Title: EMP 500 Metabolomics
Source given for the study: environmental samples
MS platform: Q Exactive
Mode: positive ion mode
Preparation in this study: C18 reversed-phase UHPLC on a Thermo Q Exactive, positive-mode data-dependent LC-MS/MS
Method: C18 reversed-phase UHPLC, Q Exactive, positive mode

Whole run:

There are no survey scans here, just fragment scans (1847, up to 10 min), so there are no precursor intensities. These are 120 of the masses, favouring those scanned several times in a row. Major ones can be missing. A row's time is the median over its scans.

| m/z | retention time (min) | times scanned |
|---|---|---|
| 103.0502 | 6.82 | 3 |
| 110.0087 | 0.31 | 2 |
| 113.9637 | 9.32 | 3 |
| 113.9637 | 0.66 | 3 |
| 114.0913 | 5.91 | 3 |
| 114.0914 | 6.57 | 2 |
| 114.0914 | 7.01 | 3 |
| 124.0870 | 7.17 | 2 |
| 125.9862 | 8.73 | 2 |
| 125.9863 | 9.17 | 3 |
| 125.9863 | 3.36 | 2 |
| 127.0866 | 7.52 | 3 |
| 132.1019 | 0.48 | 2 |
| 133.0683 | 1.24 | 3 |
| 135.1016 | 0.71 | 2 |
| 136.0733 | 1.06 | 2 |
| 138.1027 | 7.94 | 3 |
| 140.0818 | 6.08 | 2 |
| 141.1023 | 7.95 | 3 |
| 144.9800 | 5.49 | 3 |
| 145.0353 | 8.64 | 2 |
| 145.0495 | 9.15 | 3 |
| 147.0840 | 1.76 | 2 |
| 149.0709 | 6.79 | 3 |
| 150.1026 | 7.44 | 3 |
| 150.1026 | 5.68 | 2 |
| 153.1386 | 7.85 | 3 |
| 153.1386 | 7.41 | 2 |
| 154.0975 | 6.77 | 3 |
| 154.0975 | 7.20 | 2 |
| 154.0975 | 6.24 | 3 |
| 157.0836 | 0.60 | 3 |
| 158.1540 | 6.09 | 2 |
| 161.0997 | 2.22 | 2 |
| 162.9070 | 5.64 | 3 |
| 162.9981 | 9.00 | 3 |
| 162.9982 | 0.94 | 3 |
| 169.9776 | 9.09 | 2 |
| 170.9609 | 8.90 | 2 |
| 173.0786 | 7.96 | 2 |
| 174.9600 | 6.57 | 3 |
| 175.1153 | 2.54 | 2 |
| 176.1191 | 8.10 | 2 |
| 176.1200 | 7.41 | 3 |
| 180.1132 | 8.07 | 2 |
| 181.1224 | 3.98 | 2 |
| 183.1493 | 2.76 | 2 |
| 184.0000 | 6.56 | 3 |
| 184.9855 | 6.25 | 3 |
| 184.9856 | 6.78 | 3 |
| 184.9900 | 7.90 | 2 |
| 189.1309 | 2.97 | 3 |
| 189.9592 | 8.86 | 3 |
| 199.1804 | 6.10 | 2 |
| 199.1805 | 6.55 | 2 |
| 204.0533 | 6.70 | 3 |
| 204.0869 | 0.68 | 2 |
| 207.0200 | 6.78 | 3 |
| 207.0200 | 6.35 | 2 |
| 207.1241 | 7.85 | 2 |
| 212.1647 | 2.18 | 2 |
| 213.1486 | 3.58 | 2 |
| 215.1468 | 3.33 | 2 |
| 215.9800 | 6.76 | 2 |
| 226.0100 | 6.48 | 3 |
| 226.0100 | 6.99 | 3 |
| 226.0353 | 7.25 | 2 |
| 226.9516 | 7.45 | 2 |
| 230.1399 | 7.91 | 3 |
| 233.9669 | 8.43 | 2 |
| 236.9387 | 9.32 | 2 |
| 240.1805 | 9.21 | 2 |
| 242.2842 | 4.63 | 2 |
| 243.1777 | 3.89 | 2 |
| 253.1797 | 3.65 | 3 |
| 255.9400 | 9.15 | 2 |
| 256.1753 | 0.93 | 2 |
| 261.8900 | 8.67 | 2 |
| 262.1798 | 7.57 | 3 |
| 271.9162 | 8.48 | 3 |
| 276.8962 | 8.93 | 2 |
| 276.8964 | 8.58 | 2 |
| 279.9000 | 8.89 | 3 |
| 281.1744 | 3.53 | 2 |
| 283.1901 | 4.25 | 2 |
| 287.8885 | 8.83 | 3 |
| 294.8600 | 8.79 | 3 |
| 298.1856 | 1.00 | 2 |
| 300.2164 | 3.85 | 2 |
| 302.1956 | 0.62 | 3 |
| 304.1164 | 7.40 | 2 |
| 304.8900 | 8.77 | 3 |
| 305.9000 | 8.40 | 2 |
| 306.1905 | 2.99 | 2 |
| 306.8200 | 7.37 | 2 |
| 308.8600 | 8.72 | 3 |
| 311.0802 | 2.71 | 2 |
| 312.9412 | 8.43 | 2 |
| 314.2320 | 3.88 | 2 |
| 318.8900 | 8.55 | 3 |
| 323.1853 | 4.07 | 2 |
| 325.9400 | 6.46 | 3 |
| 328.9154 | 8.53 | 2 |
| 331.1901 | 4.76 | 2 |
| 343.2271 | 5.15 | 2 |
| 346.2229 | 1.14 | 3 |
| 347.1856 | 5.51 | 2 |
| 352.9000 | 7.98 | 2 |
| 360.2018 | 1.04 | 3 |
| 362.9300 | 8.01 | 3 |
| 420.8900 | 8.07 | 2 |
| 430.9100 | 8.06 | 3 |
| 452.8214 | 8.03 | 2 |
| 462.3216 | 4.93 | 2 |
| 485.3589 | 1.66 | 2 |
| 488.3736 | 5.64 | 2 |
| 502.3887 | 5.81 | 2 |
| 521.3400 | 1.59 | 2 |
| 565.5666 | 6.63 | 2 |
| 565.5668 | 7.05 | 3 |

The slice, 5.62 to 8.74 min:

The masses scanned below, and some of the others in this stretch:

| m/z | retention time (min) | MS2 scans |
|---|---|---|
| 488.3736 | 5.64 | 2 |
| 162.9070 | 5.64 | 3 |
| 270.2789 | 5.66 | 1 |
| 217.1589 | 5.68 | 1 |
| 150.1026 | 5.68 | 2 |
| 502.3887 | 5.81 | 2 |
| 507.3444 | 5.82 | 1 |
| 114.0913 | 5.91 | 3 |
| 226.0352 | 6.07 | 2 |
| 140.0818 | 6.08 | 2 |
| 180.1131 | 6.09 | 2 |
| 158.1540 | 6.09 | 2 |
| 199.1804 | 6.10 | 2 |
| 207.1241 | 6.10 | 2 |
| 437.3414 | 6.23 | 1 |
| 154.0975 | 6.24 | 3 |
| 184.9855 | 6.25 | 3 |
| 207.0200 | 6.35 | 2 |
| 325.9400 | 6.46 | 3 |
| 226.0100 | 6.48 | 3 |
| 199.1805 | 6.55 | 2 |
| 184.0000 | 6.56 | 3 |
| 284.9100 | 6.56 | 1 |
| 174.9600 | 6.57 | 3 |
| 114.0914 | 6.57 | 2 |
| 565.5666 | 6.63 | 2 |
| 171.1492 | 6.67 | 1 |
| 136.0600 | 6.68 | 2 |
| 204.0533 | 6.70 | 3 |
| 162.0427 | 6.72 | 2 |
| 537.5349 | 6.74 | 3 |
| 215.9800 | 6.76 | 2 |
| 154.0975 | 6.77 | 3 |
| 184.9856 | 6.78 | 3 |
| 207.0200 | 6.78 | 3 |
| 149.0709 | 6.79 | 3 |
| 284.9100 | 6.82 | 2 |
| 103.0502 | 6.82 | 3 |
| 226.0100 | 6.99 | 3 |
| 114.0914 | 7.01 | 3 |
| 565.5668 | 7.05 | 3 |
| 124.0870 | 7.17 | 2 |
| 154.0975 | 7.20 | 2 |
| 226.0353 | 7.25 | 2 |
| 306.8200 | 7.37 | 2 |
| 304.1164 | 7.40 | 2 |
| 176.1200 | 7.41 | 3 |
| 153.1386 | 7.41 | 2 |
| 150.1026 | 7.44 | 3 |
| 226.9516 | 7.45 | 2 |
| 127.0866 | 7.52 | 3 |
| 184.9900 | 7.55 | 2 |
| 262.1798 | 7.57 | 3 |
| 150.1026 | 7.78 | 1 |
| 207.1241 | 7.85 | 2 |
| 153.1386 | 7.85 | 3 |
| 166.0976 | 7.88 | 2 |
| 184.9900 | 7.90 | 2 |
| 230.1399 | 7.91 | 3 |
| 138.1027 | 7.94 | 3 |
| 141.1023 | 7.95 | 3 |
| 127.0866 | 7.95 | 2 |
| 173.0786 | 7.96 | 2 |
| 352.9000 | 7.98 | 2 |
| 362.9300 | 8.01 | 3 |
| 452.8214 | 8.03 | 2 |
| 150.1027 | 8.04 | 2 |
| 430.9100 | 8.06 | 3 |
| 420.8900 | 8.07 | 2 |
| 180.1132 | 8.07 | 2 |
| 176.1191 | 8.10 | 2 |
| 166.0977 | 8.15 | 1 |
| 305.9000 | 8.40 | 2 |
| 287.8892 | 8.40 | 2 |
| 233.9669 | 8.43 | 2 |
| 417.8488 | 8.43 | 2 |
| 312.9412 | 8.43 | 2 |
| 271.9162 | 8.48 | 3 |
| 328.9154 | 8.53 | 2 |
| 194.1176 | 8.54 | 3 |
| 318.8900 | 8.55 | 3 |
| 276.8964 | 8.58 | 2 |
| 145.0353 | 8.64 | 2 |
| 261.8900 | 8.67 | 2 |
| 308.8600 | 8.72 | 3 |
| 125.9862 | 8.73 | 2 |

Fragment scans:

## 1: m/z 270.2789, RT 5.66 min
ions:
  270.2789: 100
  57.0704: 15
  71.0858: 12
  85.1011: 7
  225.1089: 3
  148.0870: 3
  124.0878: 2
The ion is C17H36NO+. Estimated probability 1.00.
Fragment ions: 270.2789 C17H36NO+ (precursor); 85.1011 C6H13+; 71.0858 C5H11+; 57.0704 C4H9+

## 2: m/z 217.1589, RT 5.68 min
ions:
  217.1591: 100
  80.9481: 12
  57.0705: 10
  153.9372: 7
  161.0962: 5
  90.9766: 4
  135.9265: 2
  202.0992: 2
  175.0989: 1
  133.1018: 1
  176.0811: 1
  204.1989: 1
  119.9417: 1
The ion is C15H21O+. A better scan would help confirm this.

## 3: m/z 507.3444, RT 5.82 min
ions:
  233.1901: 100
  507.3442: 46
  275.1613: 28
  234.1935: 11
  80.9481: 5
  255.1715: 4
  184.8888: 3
Tentative composition C31H48NaO4+. Another ion of the same compound would help confirm this. Estimated probability 0.80.
Fragment ions: 507.3442 C31H48NaO4+ (precursor); 275.1613 C15H24NaO3+; 233.1901 C16H25O+

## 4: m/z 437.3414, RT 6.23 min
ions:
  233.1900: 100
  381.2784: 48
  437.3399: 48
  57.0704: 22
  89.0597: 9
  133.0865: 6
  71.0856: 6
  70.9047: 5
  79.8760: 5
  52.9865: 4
Likely formula C30H44O2 ([M+H]+, ion C30H45O2+). Estimated probability 0.71.
Fragment ions: 437.3399 C30H45O2+ (precursor); 381.2784 C26H37O2+ loss of C4H8; 233.1900 C16H25O+; 71.0856 C5H11+; 57.0704 C4H9+
Structure candidates for C30H44O2 [M+H]+, most likely first: COc1c(C(C)(C)C)cc(C=C2C=C(C(C)(C)C)C(=O)C(C(C)(C)C)=C2)cc1C(C)(C)C 0.22; CC(C)(C)c1cc(C=Cc2cc(C(C)(C)C)c(O)c(C(C)(C)C)c2)cc(C(C)(C)C)c1O 0.04; CC1c2cc(C(C)(C)C)cc(C(C)(C)C)c2OC12C=C(C(C)(C)C)C=C(C(C)(C)C)C2=O 0.04; other 0.70

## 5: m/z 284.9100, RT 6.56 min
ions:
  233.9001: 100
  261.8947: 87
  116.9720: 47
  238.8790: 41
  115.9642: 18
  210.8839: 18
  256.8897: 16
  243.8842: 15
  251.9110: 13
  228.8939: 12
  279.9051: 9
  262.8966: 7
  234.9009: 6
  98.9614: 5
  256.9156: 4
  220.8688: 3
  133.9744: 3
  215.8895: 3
Likely inorganic or metal-containing ion. Estimated probability 0.80.

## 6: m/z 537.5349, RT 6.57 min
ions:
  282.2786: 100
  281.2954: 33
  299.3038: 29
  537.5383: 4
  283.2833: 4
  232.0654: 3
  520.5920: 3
[M+H]+ of C34H68N2O2; a weak lead is N-[2-(hexadecanoylamino)ethyl]hexadecanamide, CCCCCCCCCCCCCCCC(=O)NCCNC(=O)CCCCCCCCCCCCCCC or something close to it. Estimated probability 0.68.
Fragment ions: 537.5383 C34H69N2O2+ (precursor); 282.2786 C18H36NO+; 281.2954 C18H37N2+

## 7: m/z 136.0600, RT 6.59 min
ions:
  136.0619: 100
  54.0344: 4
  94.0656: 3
Tentative composition C4H10NO4+. A better scan would help confirm this. Estimated probability 0.80.
Fragment ions: 136.0619 C4H10NO4+ (precursor); 54.0344 C3H4N+
Structure candidates for C4H6O4 [M+NH4]+, most likely first: Succinic acid, O=C(O)CCC(=O)O 0.16; other 0.84

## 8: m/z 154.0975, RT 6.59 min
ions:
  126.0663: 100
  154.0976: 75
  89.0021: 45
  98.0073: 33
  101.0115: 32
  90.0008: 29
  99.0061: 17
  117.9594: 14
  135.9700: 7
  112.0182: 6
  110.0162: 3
Likely formula C7H11N3O ([M+H]+, ion C7H12N3O+).

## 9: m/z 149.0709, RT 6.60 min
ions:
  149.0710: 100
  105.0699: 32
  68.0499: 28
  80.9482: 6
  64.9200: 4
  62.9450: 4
Likely formula C8H8N2O ([M+H]+, ion C8H9N2O+).

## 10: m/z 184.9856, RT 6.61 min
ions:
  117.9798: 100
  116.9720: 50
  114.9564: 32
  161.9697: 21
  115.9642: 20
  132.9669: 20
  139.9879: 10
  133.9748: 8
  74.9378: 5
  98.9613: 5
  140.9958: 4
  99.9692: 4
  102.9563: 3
Likely inorganic or metal-containing ion. Estimated probability 0.80.

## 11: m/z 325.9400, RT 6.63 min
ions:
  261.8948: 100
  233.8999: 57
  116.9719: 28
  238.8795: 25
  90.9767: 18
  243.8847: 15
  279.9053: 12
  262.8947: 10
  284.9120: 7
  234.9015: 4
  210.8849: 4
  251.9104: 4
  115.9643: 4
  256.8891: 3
Likely inorganic or metal-containing ion. Estimated probability 0.80.

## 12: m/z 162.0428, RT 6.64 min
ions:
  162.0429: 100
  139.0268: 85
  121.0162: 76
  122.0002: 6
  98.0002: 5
Reads as calcium adduct ion (CaC2H10N4O2+). Estimated probability 0.67.

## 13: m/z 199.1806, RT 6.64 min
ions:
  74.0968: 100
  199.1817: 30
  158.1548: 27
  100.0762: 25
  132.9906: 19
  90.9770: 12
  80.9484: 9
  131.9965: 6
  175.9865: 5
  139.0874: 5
Likely formula C11H22N2O ([M+H]+, ion C11H23N2O+). Estimated probability 0.82.
Fragment ions: 199.1817 C11H23N2O+ (precursor); 158.1548 C9H20NO+ loss of C2H3N; 100.0762 C5H10NO+ loss of C6H13N; 74.0968 C4H12N+
Structure candidates for C11H22N2O [M+H]+, most likely first: 3-cyclohexyl-1,1-diethylurea, CCN(CC)C(=O)NC1CCCCC1 0.36; other 0.64

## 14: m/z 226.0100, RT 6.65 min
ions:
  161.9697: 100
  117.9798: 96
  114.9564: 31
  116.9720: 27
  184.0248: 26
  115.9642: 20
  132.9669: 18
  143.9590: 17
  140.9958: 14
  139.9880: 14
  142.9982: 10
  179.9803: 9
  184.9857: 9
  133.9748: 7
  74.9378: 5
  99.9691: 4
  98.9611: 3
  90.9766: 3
Likely inorganic or metal-containing ion. Estimated probability 0.80.

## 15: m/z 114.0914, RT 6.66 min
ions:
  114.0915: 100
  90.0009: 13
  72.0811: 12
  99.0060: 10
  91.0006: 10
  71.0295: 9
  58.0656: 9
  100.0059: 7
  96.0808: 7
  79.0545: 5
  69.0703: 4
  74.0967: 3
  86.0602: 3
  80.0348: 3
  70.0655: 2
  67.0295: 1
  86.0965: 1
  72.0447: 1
Likely formula C6H11NO ([M+H]+, ion C6H12NO+).

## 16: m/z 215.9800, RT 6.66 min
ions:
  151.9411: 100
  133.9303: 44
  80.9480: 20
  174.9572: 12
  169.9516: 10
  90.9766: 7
Likely inorganic or metal-containing ion. Estimated probability 0.80.

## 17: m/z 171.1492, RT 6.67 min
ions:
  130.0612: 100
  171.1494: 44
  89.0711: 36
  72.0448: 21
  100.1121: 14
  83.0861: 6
Likely formula C9H18N2O ([M+H]+, ion C9H19N2O+).

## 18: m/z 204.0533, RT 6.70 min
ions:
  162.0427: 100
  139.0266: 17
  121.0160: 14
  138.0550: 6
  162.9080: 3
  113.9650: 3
Likely formula C8H11N3O ([M+K]+, ion C8H11KN3O+). Another ion of the same compound would help confirm this. Estimated probability 0.84.
Fragment ions: 162.0427 C6H9KN3+ loss of C2H2O; 139.0266 C4H8KN2O+ loss of C4H3N; 121.0160 C4H6KN2+ loss of C4H5NO

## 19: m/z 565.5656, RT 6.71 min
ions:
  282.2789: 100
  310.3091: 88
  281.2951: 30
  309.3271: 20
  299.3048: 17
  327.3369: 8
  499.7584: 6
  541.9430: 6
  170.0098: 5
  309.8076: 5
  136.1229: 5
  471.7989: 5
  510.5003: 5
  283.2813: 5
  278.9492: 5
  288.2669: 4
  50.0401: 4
Likely N-[2-(hexadecanoylamino)ethyl]octadecanamide, CCCCCCCCCCCCCCCCCC(=O)NCCNC(=O)CCCCCCCCCCCCCCC or a close isomer (C36H72N2O2, [M+H]+). Estimated probability 0.72.
Fragment ions: 327.3369 C20H43N2O+; 310.3091 C20H40NO+; 309.3271 C20H41N2+; 299.3048 C18H39N2O+; 282.2789 C18H36NO+; 281.2951 C18H37N2+

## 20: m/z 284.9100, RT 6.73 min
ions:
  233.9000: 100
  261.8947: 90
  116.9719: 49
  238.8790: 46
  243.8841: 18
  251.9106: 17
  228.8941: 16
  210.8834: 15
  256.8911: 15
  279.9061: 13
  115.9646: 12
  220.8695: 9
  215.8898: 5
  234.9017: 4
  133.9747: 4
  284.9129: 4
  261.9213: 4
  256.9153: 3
Likely inorganic or metal-containing ion. Estimated probability 0.80.

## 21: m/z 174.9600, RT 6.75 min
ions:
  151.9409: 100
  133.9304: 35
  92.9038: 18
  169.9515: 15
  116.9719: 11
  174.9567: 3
Likely inorganic or metal-containing ion. Estimated probability 0.80.

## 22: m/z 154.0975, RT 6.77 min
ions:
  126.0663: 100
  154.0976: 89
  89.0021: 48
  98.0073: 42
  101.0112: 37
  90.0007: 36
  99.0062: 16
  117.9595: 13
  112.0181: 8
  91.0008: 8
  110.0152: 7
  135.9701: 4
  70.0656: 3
Likely formula C7H11N3O ([M+H]+, ion C7H12N3O+).

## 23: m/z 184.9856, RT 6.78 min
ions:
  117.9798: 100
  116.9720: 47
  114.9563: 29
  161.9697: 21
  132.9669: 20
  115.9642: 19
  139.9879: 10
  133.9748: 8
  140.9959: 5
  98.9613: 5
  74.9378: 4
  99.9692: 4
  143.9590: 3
Likely inorganic or metal-containing ion. Estimated probability 0.80.

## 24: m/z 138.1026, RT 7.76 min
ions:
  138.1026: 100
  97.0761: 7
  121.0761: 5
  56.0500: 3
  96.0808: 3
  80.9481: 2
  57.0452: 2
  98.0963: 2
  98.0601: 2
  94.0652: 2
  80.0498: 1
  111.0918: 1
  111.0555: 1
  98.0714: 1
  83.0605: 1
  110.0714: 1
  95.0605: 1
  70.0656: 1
The ion is C7H12N3+. Estimated probability 1.00.
Fragment ions: 138.1026 C7H12N3+ (precursor); 121.0761 C7H9N2+ loss of NH3; 111.0918 C6H11N2+ loss of HCN; 110.0714 C5H8N3+ loss of C2H4; 98.0963 C6H12N+ loss of CN2; 98.0714 C4H8N3+ loss of C3H4; 97.0761 C5H9N2+ loss of C2H3N; 96.0808 C6H10N+ loss of CH2N2; 95.0605 C5H7N2+ loss of C2H5N; 94.0652 C6H8N+ loss of CH4N2; 83.0605 C4H7N2+ loss of C3H5N; 80.0498 C5H6N+ loss of C2H6N2; 70.0656 C4H8N+ loss of C3H4N2; 57.0452 C2H5N2+ loss of C5H7N; 56.0500 C3H6N+ loss of C4H6N2

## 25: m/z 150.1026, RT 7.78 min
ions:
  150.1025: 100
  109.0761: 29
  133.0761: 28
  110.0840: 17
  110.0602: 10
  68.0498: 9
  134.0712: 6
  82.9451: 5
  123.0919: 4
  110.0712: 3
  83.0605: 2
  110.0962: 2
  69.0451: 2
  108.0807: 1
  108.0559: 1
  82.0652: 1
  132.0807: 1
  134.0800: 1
The ion is C8H12N3+. Estimated probability 1.00.
Fragment ions: 150.1025 C8H12N3+ (precursor); 134.0712 C7H8N3+ loss of CH4; 133.0761 C8H9N2+ loss of NH3; 123.0919 C7H11N2+ loss of HCN; 110.0962 C7H12N+ loss of CN2; 110.0712 C5H8N3+ loss of C3H4; 109.0761 C6H9N2+ loss of C2H3N; 108.0807 C7H10N+ loss of CH2N2; 83.0605 C4H7N2+ loss of C4H5N; 69.0451 C3H5N2+ loss of C5H7N; 68.0498 C4H6N+ loss of C4H6N2

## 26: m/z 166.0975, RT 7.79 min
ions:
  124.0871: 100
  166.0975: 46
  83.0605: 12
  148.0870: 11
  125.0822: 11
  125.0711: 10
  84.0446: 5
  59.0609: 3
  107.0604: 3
The ion is C8H12N3O+. Estimated probability 0.99.
Fragment ions: 166.0975 C8H12N3O+ (precursor); 148.0870 C8H10N3+ loss of H2O; 125.0711 C6H9N2O+ loss of C2H3N; 124.0871 C6H10N3+ loss of C2H2O; 84.0446 C4H6NO+ loss of C4H6N2; 83.0605 C4H7N2+ loss of C4H5NO

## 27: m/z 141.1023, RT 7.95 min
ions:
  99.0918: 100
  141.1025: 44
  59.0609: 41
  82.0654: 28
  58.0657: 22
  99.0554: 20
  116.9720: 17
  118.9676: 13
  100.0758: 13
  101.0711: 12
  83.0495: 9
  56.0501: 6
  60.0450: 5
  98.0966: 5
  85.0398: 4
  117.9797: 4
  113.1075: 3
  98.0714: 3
The ion is C7H13N2O+. Estimated probability 1.00.
Fragment ions: 141.1025 C7H13N2O+ (precursor); 101.0711 C4H9N2O+ loss of C3H4; 100.0758 C5H10NO+ loss of C2H3N; 99.0918 C5H11N2+ loss of C2H2O; 99.0554 C4H7N2O+ loss of C3H6; 98.0966 C6H12N+ loss of HNCO; 83.0495 C5H7O+ loss of C2H6N2; 82.0654 C5H8N+ loss of C2H5NO; 60.0450 C2H6NO+ loss of C5H7N; 59.0609 C2H7N2+ loss of C5H6O; 58.0657 C3H8N+ loss of C4H5NO; 56.0501 C3H6N+ loss of C4H7NO

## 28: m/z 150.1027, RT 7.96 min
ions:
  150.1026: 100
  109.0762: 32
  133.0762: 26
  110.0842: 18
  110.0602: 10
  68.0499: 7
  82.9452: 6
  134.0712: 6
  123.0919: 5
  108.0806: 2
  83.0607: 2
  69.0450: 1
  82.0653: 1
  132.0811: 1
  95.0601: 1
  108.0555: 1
The ion is C8H12N3+. Estimated probability 1.00.
Fragment ions: 150.1026 C8H12N3+ (precursor); 134.0712 C7H8N3+ loss of CH4; 133.0762 C8H9N2+ loss of NH3; 123.0919 C7H11N2+ loss of HCN; 109.0762 C6H9N2+ loss of C2H3N; 108.0806 C7H10N+ loss of CH2N2; 83.0607 C4H7N2+ loss of C4H5N; 68.0499 C4H6N+ loss of C4H6N2

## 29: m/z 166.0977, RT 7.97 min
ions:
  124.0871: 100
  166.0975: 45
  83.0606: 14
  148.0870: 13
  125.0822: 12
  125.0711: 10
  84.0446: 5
The ion is C8H12N3O+. Estimated probability 0.99.
Fragment ions: 166.0975 C8H12N3O+ (precursor); 148.0870 C8H10N3+ loss of H2O; 125.0711 C6H9N2O+ loss of C2H3N; 124.0871 C6H10N3+ loss of C2H2O; 84.0446 C4H6NO+ loss of C4H6N2; 83.0606 C4H7N2+ loss of C4H5NO

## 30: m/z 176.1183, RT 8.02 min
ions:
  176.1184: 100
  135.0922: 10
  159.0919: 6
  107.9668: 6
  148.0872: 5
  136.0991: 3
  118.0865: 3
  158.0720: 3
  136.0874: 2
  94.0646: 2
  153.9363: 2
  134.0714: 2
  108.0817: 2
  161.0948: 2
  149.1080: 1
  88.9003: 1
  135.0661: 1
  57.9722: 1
The ion is C10H14N3+. Estimated probability 0.95.
Fragment ions: 176.1184 C10H14N3+ (precursor); 159.0919 C10H11N2+ loss of NH3; 149.1080 C9H13N2+ loss of HCN; 148.0872 C8H10N3+ loss of C2H4; 136.0991 C8H12N2+•; 136.0874 C7H10N3+ loss of C3H4; 135.0922 C8H11N2+ loss of C2H3N; 134.0714 C7H8N3+ loss of C3H6; 108.0817 C7H10N+ loss of C3H4N2; 94.0646 C6H8N+ loss of C4H6N2

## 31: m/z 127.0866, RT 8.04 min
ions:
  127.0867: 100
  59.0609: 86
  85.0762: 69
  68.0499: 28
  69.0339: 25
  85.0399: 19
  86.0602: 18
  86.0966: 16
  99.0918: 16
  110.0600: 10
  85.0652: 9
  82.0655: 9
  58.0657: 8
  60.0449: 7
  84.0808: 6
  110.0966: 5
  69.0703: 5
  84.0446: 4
The ion is C6H11N2O+. Estimated probability 1.00.
Fragment ions: 127.0867 C6H11N2O+ (precursor); 110.0600 C6H8NO+ loss of NH3; 99.0918 C5H11N2+ loss of CO; 86.0602 C4H8NO+ loss of C2H3N; 85.0762 C4H9N2+ loss of C2H2O; 85.0652 C5H9O+ loss of CH2N2; 85.0399 C3H5N2O+ loss of C3H6; 84.0808 C5H10N+ loss of HNCO; 84.0446 C4H6NO+ loss of C2H5N; 82.0655 C5H8N+ loss of CH3NO; 69.0703 C5H9+ loss of CH2N2O; 69.0339 C4H5O+ loss of C2H6N2; 68.0499 C4H6N+ loss of C2H5NO; 60.0449 C2H6NO+ loss of C4H5N; 59.0609 C2H7N2+ loss of C4H4O; 58.0657 C3H8N+ loss of C3H3NO

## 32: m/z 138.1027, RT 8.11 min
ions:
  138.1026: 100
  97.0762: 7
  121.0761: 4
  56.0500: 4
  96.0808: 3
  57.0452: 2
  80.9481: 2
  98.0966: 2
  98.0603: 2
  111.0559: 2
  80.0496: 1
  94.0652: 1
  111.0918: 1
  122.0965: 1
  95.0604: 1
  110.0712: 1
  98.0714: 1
The ion is C7H12N3+. Estimated probability 1.00.
Fragment ions: 138.1026 C7H12N3+ (precursor); 121.0761 C7H9N2+ loss of NH3; 111.0918 C6H11N2+ loss of HCN; 110.0712 C5H8N3+ loss of C2H4; 98.0966 C6H12N+ loss of CN2; 98.0714 C4H8N3+ loss of C3H4; 97.0762 C5H9N2+ loss of C2H3N; 96.0808 C6H10N+ loss of CH2N2; 95.0604 C5H7N2+ loss of C2H5N; 94.0652 C6H8N+ loss of CH4N2; 80.0496 C5H6N+ loss of C2H6N2; 57.0452 C2H5N2+ loss of C5H7N; 56.0500 C3H6N+ loss of C4H6N2

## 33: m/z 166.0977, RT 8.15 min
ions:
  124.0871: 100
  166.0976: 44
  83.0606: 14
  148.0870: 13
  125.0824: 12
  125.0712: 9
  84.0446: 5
Likely formula C8H11N3O ([M+H]+, ion C8H12N3O+). Estimated probability 0.89.
Fragment ions: 166.0976 C8H12N3O+ (precursor); 148.0870 C8H10N3+ loss of H2O; 125.0712 C6H9N2O+ loss of C2H3N; 124.0871 C6H10N3+ loss of C2H2O; 84.0446 C4H6NO+ loss of C4H6N2; 83.0606 C4H7N2+ loss of C4H5NO
Structure candidates for C8H11N3O [M+H]+, most likely first: N-(2,5-dimethylpyrimidin-4-yl)acetamide, CC(=O)Nc1nc(C)ncc1C (in silico) 0.09; CC(=O)Nc1cnc(C)nc1C (in silico) 0.04; CC(=O)Nc1nc(C)cnc1C (in silico) 0.04; other 0.83

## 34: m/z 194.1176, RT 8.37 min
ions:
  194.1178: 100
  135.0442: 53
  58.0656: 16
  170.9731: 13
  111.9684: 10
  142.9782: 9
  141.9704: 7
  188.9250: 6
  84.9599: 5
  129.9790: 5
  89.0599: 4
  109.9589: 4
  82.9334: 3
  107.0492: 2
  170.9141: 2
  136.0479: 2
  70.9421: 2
The ion is C11H16NO2+. Estimated probability 0.99.
Fragment ions: 194.1178 C11H16NO2+ (precursor); 135.0442 C8H7O2+ loss of C3H9N; 107.0492 C7H7O+ loss of C4H9NO; 58.0656 C3H8N+
Structure candidates, most likely first: 4-[2-(methylamino)propyl]benzoic acid, CNC(C)Cc1ccc(C(=O)O)cc1 as [M+H]+ 0.06; 3,4-Methylenedioxy-N-methylamphetamine (MDMA), CNC(C)Cc1ccc2c(c1)OCO2 as [M+H]+ 0.06; (4-carboxyphenyl)methyl-trimethylazanium, C[N+](C)(C)Cc1ccc(C(=O)O)cc1 as [M]+ 0.05; other 0.83

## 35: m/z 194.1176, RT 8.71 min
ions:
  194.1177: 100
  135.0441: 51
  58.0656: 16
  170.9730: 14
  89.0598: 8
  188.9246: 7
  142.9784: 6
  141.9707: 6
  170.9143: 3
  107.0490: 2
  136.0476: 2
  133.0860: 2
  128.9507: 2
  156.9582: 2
The ion is C11H16NO2+. Estimated probability 0.99.
Fragment ions: 194.1177 C11H16NO2+ (precursor); 135.0441 C8H7O2+ loss of C3H9N; 107.0490 C7H7O+ loss of C4H9NO; 58.0656 C3H8N+
Structure candidates, most likely first: 4-[2-(methylamino)propyl]benzoic acid, CNC(C)Cc1ccc(C(=O)O)cc1 as [M+H]+ 0.06; 3,4-Methylenedioxy-N-methylamphetamine (MDMA), CNC(C)Cc1ccc2c(c1)OCO2 as [M+H]+ 0.06; (4-carboxyphenyl)methyl-trimethylazanium, C[N+](C)(C)Cc1ccc(C(=O)O)cc1 as [M]+ 0.05; other 0.83

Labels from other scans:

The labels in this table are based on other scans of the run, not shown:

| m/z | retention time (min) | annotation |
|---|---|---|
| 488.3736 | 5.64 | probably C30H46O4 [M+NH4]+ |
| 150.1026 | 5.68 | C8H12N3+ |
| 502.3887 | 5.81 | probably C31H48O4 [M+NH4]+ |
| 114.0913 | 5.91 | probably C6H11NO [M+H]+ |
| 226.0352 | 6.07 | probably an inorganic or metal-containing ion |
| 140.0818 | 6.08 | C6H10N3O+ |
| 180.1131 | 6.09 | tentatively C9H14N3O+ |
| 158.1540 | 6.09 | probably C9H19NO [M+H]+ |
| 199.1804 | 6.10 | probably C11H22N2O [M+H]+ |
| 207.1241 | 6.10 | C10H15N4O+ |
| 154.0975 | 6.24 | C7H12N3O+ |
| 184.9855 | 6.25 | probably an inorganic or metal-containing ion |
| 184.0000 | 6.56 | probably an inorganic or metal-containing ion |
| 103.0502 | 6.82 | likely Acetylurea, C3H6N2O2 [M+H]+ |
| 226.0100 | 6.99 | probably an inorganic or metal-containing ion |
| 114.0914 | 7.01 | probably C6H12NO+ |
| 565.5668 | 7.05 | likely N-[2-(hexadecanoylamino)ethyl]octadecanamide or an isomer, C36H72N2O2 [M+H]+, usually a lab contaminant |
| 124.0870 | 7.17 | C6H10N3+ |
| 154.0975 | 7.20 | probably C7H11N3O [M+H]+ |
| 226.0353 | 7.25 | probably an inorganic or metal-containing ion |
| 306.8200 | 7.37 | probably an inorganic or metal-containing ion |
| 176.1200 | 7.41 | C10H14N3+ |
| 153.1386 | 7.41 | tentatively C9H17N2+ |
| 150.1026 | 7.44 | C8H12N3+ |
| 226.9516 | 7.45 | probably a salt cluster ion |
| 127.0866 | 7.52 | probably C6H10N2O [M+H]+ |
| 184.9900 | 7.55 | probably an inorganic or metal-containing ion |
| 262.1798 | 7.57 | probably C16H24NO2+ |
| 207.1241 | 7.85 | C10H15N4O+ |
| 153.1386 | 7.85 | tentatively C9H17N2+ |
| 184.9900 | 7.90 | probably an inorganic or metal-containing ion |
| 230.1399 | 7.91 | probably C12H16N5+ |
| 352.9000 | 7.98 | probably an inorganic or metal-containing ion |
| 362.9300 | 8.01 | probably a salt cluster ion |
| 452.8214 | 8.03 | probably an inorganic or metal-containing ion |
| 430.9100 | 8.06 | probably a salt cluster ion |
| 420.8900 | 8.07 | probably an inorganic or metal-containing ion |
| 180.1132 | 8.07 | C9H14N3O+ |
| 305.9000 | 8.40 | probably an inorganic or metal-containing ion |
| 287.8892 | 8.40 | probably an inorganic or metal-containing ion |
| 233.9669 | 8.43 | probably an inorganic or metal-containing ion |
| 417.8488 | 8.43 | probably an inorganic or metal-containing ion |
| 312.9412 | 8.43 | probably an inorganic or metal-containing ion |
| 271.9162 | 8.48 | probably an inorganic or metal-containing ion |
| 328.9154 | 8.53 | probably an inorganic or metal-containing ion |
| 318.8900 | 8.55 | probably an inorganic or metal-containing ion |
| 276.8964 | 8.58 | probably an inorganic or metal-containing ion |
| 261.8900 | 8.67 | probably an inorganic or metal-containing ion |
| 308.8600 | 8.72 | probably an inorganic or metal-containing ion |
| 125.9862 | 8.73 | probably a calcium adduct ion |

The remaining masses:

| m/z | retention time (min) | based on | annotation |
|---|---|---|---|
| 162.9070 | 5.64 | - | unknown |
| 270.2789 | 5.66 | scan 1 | C17H36NO+ |
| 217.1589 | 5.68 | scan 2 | probably C15H21O+ |
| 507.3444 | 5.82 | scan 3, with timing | probably [M+Na]+ of the molecule that gives 502.3887 (C31H48O4) |
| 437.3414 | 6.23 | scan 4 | probably C30H44O2 [M+H]+ |
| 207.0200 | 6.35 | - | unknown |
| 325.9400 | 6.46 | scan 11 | probably an inorganic or metal-containing ion |
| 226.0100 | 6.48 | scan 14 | probably an inorganic or metal-containing ion |
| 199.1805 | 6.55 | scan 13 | probably C11H22N2O [M+H]+ |
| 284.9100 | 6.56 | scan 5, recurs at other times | probably an inorganic or metal-containing ion (perhaps background, or a peak's tail) |
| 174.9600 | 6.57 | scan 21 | probably an inorganic or metal-containing ion |
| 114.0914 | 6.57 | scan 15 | probably C6H11NO [M+H]+ |
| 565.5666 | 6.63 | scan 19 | likely N-[2-(hexadecanoylamino)ethyl]octadecanamide or an isomer, C36H72N2O2 [M+H]+, usually a lab contaminant |
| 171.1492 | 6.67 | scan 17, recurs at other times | probably C9H18N2O [M+H]+ (perhaps background, or a peak's tail) |
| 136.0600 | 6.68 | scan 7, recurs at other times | tentatively C4H10NO4+ (perhaps background, or a peak's tail) |
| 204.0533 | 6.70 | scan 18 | probably C8H11N3O [M+K]+ |
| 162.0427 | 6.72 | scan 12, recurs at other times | probably a calcium adduct ion (perhaps background, or a peak's tail) |
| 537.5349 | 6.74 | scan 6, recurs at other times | tentatively N-[2-(hexadecanoylamino)ethyl]hexadecanamide or an isomer, C34H68N2O2 [M+H]+, usually a lab contaminant (perhaps background, or a peak's tail) |
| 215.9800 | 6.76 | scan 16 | probably an inorganic or metal-containing ion |
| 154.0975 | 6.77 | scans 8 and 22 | probably C7H11N3O [M+H]+ |
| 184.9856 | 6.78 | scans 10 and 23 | probably an inorganic or metal-containing ion |
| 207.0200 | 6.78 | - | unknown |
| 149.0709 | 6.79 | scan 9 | probably C8H8N2O [M+H]+ |
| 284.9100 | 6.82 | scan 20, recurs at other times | probably an inorganic or metal-containing ion (perhaps background, or a peak's tail) |
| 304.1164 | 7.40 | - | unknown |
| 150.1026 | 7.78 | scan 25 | C8H12N3+ |
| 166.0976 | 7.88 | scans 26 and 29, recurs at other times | C8H12N3O+ (perhaps background, or a peak's tail) |
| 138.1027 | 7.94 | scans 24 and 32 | C7H12N3+ |
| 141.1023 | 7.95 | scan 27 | C7H13N2O+ |
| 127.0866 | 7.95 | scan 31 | C6H11N2O+ |
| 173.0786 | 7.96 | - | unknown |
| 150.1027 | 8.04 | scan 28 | C8H12N3+ |
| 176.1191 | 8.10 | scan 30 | C10H14N3+ |
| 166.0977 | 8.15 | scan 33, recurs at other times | probably C8H11N3O [M+H]+ (perhaps background, or a peak's tail) |
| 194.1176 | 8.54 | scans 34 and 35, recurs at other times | C11H16NO2+ (perhaps background, or a peak's tail) |
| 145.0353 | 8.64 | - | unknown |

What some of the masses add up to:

- At 5.81 min, 2 masses probably come from one molecule, C31H48O4: 502.3887 [M+NH4]+ and 507.3444 [M+Na]+.